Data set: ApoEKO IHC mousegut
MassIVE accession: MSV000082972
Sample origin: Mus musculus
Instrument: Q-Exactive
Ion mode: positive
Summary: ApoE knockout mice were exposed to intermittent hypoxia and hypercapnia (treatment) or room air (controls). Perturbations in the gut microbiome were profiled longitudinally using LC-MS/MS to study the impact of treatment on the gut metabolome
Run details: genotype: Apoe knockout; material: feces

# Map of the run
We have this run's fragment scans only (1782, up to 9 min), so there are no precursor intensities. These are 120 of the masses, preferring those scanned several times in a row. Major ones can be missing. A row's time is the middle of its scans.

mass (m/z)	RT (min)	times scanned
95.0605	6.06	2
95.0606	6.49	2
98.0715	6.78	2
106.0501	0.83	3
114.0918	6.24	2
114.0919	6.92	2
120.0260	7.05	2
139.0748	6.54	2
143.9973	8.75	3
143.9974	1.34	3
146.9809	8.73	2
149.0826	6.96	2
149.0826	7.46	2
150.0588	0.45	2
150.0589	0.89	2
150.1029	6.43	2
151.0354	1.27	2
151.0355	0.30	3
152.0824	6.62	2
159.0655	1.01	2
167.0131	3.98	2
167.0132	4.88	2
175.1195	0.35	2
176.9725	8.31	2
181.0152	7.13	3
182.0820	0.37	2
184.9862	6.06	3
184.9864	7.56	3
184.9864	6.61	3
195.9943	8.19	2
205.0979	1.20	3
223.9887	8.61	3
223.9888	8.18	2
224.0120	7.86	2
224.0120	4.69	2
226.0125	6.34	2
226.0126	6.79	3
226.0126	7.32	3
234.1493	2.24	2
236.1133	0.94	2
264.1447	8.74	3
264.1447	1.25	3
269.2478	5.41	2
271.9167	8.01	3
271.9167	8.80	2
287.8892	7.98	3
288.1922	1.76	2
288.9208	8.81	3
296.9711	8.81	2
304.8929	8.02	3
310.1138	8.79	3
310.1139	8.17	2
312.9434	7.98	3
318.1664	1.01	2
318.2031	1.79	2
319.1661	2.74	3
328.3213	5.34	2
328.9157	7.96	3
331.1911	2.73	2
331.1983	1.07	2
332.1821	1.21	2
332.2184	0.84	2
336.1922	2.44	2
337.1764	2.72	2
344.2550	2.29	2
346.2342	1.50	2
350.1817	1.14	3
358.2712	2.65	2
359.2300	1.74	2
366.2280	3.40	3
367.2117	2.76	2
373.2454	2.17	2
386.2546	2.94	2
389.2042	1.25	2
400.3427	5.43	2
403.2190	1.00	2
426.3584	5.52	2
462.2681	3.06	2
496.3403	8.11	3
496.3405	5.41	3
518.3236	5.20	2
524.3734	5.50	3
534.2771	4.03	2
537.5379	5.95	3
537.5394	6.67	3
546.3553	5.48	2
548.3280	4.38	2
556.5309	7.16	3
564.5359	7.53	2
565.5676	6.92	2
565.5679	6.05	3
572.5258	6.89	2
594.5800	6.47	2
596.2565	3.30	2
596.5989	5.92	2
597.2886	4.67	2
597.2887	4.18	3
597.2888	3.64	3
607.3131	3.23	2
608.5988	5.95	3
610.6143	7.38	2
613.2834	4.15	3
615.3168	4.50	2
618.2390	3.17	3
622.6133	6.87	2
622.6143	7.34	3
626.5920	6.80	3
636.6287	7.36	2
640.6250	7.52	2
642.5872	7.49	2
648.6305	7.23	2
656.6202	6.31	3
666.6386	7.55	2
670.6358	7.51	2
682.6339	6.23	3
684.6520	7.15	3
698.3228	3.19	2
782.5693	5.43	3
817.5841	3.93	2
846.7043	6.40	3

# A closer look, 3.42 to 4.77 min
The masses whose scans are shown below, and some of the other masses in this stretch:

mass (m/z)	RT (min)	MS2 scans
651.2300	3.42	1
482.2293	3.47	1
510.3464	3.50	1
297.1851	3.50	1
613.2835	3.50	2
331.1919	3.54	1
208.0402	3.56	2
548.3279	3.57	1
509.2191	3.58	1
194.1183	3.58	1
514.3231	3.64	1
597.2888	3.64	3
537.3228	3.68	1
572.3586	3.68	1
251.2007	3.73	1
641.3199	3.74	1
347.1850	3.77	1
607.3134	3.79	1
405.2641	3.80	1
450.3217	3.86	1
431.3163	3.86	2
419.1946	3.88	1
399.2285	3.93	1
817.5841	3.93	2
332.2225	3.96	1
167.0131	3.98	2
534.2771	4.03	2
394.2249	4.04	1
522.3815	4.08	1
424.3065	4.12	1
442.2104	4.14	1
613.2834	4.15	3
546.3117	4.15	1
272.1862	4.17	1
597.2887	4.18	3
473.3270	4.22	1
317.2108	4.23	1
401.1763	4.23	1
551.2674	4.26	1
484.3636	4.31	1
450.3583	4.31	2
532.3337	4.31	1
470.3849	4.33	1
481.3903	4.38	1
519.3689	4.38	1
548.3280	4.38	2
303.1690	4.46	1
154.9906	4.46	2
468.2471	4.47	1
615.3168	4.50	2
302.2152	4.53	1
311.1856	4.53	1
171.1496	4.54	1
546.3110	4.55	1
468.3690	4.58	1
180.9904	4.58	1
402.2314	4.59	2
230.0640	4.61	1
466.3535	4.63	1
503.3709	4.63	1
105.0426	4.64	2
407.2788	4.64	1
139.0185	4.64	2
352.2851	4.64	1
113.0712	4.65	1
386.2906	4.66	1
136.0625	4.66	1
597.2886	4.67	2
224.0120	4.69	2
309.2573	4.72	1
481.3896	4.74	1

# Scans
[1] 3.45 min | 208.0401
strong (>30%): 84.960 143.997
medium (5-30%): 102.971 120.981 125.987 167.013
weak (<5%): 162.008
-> Reads as calcium adduct ion (CaC7H10N3O2+). Estimated probability 0.80.

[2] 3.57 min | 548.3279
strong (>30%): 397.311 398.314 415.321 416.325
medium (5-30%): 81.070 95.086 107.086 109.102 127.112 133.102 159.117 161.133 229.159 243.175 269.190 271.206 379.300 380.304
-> Ion formula probably C27H50NO8S+.

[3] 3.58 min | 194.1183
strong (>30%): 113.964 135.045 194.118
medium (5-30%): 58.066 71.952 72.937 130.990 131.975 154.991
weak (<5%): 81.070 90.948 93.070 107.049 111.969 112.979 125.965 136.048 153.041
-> [M]+ of C11H16NO2; best candidate, uncertain: (4-carboxyphenyl)methyl-trimethylazanium, C[N+](C)(C)Cc1ccc(C(=O)O)cc1.

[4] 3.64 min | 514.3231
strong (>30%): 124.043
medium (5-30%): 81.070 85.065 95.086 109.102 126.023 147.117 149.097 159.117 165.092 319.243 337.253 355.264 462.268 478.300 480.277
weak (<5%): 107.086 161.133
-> Ion formula probably C27H48NO6S+. Estimated probability 0.66.
Ranked candidates for C27H47NO6S [M+H]+:
CC(CCC(=O)NCCS(C)(=O)=O)C1CCC2C3C(O)C(O)C4CC(O)CCC4(C)C3CCC12C (in silico) 12%
other 88%
Peak formulas, by exact mass:
81.070 C6H9+
85.065 C5H9O+
95.086 C7H11+
107.086 C8H11+
109.102 C8H13+
124.043 C3H10NO2S+
126.023 C2H8NO3S+
147.117 C11H15+
149.097 C10H13O+
159.117 C12H15+
161.133 C12H17+
165.092 C10H13O2+
319.243 C24H31+
337.253 C24H33O+
355.264 C24H35O2+
462.268 C26H40NO4S+
478.300 C27H44NO4S+ (loss of 2 H2O)
480.277 C26H42NO5S+

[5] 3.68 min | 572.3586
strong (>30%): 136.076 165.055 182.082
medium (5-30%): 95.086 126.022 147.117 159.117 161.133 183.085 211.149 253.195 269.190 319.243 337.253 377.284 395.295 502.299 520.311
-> C33H50NO7+; most likely C33H49NO7 as [M+H]+. No structure assigned. Estimated probability 0.95. Likely class: Steroids and steroid derivatives.
Peak formulas, by exact mass:
95.086 C7H11+
136.076 C8H10NO+
147.117 C11H15+
159.117 C12H15+
161.133 C12H17+
165.055 C9H9O3+
182.082 C9H12NO3+
211.149 C16H19+
253.195 C19H25+
269.190 C19H25O+
319.243 C24H31+
337.253 C24H33O+
377.284 C27H37O+ (loss of C6H13NO6)
395.295 C27H39O2+ (loss of C6H11NO5)

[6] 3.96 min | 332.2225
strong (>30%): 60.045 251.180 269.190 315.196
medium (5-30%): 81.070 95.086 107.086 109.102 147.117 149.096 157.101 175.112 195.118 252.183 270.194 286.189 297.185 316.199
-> The ion is C20H30NO3+. Estimated probability 1.00.
Peak formulas, by exact mass:
81.070 C6H9+
95.086 C7H11+
107.086 C8H11+
109.102 C8H13+
147.117 C11H15+ (loss of C9H15NO3)
149.096 C10H13O+ (loss of C10H17NO2)
157.101 C12H13+ (loss of C8H17NO3)
175.112 C12H15O+ (loss of C8H15NO2)
251.180 C19H23+
269.190 C19H25O+ (loss of CH5NO2)
297.185 C20H25O2+ (loss of H2O + NH3)
315.196 C20H27O3+ (loss of NH3)

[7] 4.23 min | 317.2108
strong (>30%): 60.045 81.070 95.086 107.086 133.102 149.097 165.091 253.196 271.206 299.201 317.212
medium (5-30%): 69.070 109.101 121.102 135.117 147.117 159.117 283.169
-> The ion is C20H29O3+. A better scan would help confirm this. Estimated probability 0.90.
Ranked candidates for C20H28O3 [M+H]+:
CC(C)(O)c1ccc2c(c1)CCC1C(C)(C(=O)O)CCCC21C 18%
12-hydroxy-kaura-9(11),16-dien-18-oic acid, C=C1CC23CCC4C(C)(C(=O)O)CCCC4(C)C2=CC(O)C1C3 8%
CC(C)c1ccc2c(c1)C(O)CC1C(C)(C(=O)O)CCCC21C 5%
hydroxyretinoate, CC(C=CC1=C(C)C(O)CCC1(C)C)=CC=CC(C)=CC(=O)O 4%
C=C1C(=O)C23CCC4C(C)(C(=O)O)CCCC4(C)C2CCC1C3 3%
other 62%
Peak formulas, by exact mass:
69.070 C5H9+
81.070 C6H9+
95.086 C7H11+
107.086 C8H11+
109.101 C8H13+
121.102 C9H13+ (loss of C11H16O3)
133.102 C10H13+ (loss of C10H16O3)
135.117 C10H15+ (loss of C10H14O3)
147.117 C11H15+ (loss of C9H14O3)
149.097 C10H13O+ (loss of C10H16O2)
159.117 C12H15+ (loss of C8H14O3)
165.091 C10H13O2+ (loss of C10H16O)
253.196 C19H25+ (loss of CH2O2 + H2O)
271.206 C19H27O+ (loss of CH2O2)
283.169 C19H23O2+
299.201 C20H27O2+ (loss of H2O)
317.212 C20H29O3+ precursor

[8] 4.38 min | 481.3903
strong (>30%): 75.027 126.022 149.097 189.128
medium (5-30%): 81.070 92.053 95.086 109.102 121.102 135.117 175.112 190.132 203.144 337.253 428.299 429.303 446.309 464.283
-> Low-mass fragments fit 149.097 C10H13O+, 135.117 C10H15+, 121.102 C9H13+, 109.102 C8H13+, 95.086 C7H11+, 81.070 C6H9+. No formula scored well. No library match.

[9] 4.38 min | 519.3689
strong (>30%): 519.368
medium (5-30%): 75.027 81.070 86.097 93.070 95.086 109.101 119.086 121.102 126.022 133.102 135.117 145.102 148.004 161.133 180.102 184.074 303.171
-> Low-mass fragments fit 161.133 C12H17+, 145.102 C11H13+, 135.117 C10H15+, 133.102 C10H13+, 121.102 C9H13+, 119.086 C9H11+, 109.101 C8H13+, 95.086 C7H11+, 93.070 C7H9+, 86.097 C5H12N+, 81.070 C6H9+. No formula scored well. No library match.

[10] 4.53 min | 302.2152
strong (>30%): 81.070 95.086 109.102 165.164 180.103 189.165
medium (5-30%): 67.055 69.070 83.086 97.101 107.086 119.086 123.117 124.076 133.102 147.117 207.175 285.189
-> Ion formula probably C16H32NO2S+. A better scan would help confirm this. Estimated probability 0.79.
Peak formulas, by exact mass:
67.055 C5H7+
69.070 C5H9+
81.070 C6H9+
83.086 C6H11+
95.086 C7H11+
97.101 C7H13+
107.086 C8H11+
109.102 C8H13+ (loss of C8H19NO2S)
119.086 C9H11+
123.117 C9H15+ (loss of C7H17NO2S)
124.076 C7H10NO+
133.102 C10H13+
147.117 C11H15+
165.164 C12H21+ (loss of C4H11NO2S)
189.165 C14H21+
207.175 C14H23O+
285.189 C16H29O2S+ (loss of NH3)

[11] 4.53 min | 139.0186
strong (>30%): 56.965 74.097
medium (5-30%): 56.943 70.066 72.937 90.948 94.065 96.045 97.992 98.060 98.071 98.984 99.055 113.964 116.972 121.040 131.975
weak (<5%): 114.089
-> Reads as inorganic or metal-containing ion. A better scan would help confirm this. Estimated probability 0.78.

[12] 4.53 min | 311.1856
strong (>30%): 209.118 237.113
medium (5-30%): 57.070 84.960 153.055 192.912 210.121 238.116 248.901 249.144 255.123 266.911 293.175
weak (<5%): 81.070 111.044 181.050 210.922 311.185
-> Ion formula probably C17H27O5+. Estimated probability 0.58.
Peak formulas, by exact mass:
57.070 C4H9+
81.070 C6H9+
111.044 C6H7O2+
153.055 C8H9O3+ (loss of C9H18O2)
181.050 C9H9O4+ (loss of C8H18O)
209.118 C12H17O3+ (loss of C5H10O2)
237.113 C13H17O4+ (loss of C4H10O)
255.123 C13H19O5+ (loss of C4H8)
293.175 C17H25O4+ (loss of H2O)
311.185 C17H27O5+ precursor

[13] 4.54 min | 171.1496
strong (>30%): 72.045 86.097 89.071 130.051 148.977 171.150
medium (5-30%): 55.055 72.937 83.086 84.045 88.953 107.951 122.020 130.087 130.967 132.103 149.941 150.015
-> C9H19N2O+; most likely C9H18N2O as [M+H]+. No structure assigned. A better scan would help confirm this. Estimated probability 0.86.
Peak formulas, by exact mass:
55.055 C4H7+ (loss of C5H12N2O)
72.045 C3H6NO+ (loss of C6H13N)
83.086 C6H11+ (loss of C3H8N2O)
84.045 C4H6NO+ (loss of C5H13N)
86.097 C5H12N+ (loss of C4H7NO)
89.071 C3H9N2O+ (loss of C6H10)
171.150 C9H19N2O+ precursor

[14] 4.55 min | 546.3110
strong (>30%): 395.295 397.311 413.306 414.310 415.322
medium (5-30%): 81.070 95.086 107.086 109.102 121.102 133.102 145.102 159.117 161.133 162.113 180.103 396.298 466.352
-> Low-mass fragments fit 161.133 C12H17+, 159.117 C12H15+, 145.102 C11H13+, 133.102 C10H13+, 121.102 C9H13+, 109.102 C8H13+, 107.086 C8H11+, 95.086 C7H11+, 81.070 C6H9+. No formula scored well. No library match.

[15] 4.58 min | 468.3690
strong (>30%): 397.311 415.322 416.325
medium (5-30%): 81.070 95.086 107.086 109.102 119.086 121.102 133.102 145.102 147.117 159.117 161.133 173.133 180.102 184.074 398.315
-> [M+NH4]+ of C27H46O5, probably trihydroxycholestanoic acid, CC(CCCC(C)C1CCC2C3C(O)CC4CC(O)CCC4(C)C3CC(O)C12C)C(=O)O. Estimated probability 0.74. Likely class: Steroids and steroid derivatives.
Ranked candidates for C27H46O5 [M+NH4]+:
trihydroxycholestanoic acid, CC(CCCC(C)C1CCC2C3C(O)CC4CC(O)CCC4(C)C3CC(O)C12C)C(=O)O 74%
CC(CCCC(C)C1CC(O)C2C3C(O)CC4CC(O)CCC4(C)C3CCC12C)C(=O)O 3%
other 23%
Peak formulas, by exact mass:
81.070 C6H9+
95.086 C7H11+
107.086 C8H11+
109.102 C8H13+
119.086 C9H11+
121.102 C9H13+
133.102 C10H13+
145.102 C11H13+
147.117 C11H15+
159.117 C12H15+
161.133 C12H17+
173.133 C13H17+
180.102 C10H14NO2+
397.311 C27H41O2+
415.322 C27H43O3+ (loss of 2 H2O + NH3)

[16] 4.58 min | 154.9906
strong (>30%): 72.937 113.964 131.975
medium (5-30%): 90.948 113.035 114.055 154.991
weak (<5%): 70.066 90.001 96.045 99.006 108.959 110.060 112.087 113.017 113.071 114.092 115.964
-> Reads as inorganic or metal-containing ion. Estimated probability 0.80.

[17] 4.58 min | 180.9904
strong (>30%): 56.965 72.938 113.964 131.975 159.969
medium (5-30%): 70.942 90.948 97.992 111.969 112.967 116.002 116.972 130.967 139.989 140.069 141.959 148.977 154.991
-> Reads as inorganic or metal-containing ion. Estimated probability 0.80.

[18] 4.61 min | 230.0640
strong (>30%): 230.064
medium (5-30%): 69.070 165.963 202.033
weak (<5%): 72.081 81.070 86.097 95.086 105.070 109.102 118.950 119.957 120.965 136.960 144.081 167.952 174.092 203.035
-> The ion is C13H12NOS+. A better scan would help confirm this.

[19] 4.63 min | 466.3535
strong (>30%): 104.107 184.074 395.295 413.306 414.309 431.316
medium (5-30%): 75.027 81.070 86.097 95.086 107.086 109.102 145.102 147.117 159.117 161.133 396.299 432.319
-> Losses from the precursor: H2O + NH3 to 431.316. Low-mass fragments fit 161.133 C12H17+, 159.117 C12H15+, 147.117 C11H15+, 145.102 C11H13+, 109.102 C8H13+, 107.086 C8H11+, 104.107 C5H14NO+, 95.086 C7H11+, 86.097 C5H12N+, 81.070 C6H9+. No formula scored well. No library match.

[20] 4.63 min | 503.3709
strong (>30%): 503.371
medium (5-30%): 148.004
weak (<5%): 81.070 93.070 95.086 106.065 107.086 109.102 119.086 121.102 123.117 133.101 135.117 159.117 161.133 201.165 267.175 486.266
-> Low-mass fragments fit 161.133 C12H17+, 159.117 C12H15+, 135.117 C10H15+, 133.101 C10H13+, 123.117 C9H15+, 121.102 C9H13+, 119.086 C9H11+, 109.102 C8H13+, 107.086 C8H11+, 106.065 C7H8N+, 95.086 C7H11+, 93.070 C7H9+, 81.070 C6H9+. No formula scored well. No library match.

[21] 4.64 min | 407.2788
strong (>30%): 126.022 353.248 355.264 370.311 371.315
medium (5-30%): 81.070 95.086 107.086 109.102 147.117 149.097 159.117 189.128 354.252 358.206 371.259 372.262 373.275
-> C24H39O5+; most likely C24H38O5 as [M+H]+. No structure assigned.

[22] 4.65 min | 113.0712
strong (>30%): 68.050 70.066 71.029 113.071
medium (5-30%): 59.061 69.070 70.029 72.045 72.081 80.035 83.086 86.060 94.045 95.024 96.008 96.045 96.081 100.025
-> Ion formula probably C5H9N2O+.

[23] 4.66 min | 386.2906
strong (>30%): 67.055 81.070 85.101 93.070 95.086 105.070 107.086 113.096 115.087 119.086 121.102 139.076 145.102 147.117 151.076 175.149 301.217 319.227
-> Ion formula probably C21H40NO5+. Estimated probability 0.71.
Peak formulas, by exact mass:
67.055 C5H7+
81.070 C6H9+
85.101 C6H13+
93.070 C7H9+
95.086 C7H11+
105.070 C8H9+
107.086 C8H11+
113.096 C7H13O+
119.086 C9H11+
121.102 C9H13+
139.076 C8H11O2+
145.102 C11H13+
147.117 C11H15+
151.076 C9H11O2+
175.149 C13H19+
301.217 C20H29O2+
319.227 C20H31O3+

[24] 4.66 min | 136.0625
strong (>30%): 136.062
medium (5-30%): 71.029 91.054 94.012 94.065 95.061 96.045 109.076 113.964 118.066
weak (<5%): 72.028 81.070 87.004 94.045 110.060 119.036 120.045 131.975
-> Ion formula probably C5H6N5+.

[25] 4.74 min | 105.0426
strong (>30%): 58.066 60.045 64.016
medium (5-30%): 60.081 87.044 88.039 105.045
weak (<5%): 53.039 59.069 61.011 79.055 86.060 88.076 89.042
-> The ion is C4H6N2Na+. Another ion of the same compound would help confirm this.

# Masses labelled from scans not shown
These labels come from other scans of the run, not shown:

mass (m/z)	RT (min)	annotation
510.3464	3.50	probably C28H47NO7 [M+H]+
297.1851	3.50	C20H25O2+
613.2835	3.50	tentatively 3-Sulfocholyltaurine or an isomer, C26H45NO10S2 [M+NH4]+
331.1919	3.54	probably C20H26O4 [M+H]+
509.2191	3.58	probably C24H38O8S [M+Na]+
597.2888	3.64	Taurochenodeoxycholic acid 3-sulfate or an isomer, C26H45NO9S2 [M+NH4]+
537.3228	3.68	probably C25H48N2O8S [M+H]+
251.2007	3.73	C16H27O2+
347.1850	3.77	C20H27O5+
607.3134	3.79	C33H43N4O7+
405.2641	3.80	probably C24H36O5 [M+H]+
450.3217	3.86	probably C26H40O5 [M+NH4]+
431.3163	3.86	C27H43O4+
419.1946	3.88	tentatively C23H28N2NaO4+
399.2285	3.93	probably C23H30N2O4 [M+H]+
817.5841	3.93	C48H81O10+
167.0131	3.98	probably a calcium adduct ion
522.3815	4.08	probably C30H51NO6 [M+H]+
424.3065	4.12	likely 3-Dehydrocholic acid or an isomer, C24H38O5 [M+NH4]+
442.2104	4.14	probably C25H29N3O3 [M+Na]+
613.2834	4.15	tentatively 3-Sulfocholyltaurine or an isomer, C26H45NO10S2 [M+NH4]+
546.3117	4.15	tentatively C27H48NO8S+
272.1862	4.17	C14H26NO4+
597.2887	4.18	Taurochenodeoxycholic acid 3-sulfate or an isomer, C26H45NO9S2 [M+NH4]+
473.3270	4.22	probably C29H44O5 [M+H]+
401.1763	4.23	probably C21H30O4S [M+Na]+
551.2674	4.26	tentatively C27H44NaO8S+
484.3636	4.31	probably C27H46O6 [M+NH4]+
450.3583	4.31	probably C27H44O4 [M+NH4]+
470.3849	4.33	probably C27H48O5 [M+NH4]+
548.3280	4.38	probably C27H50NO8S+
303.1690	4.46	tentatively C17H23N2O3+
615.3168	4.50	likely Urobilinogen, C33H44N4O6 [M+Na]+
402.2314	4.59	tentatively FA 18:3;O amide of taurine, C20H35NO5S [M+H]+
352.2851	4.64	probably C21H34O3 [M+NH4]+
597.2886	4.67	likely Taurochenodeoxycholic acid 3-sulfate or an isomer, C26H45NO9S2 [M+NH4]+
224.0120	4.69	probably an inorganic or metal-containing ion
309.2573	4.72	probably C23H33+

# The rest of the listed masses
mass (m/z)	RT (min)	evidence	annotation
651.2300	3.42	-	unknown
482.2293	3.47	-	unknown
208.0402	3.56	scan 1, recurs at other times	probably a calcium adduct ion (perhaps background, or a peak's tail)
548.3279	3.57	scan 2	tentatively C27H50NO8S+
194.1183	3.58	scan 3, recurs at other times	tentatively (4-carboxyphenyl)methyl-trimethylazanium, C11H16NO2 [M]+, usually a lab contaminant (perhaps background, or a peak's tail)
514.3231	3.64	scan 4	tentatively C27H48NO6S+
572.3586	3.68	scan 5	probably C33H49NO7 [M+H]+
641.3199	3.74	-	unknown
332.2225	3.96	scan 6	C20H30NO3+
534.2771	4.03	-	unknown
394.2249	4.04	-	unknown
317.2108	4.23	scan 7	probably C20H29O3+
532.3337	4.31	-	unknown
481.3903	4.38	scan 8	unknown
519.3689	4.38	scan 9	unknown
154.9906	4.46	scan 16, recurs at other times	probably an inorganic or metal-containing ion (perhaps background, or a peak's tail)
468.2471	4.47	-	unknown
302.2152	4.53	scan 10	tentatively C16H32NO2S+
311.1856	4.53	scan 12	tentatively C17H27O5+
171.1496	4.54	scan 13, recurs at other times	probably C9H18N2O [M+H]+ (perhaps background, or a peak's tail)
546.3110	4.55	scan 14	unknown
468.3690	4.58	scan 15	likely trihydroxycholestanoic acid, C27H46O5 [M+NH4]+
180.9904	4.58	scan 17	probably an inorganic or metal-containing ion
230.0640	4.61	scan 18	probably C13H12NOS+
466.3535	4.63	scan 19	unknown
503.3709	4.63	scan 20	unknown
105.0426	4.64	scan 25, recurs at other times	probably C4H6N2Na+ (perhaps background, or a peak's tail)
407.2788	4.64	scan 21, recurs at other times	probably C24H38O5 [M+H]+ (perhaps background, or a peak's tail)
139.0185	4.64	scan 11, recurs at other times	probably an inorganic or metal-containing ion (perhaps background, or a peak's tail)
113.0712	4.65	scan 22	tentatively C5H9N2O+
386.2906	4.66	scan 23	tentatively C21H40NO5+
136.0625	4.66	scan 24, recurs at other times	tentatively C5H6N5+ (perhaps background, or a peak's tail)
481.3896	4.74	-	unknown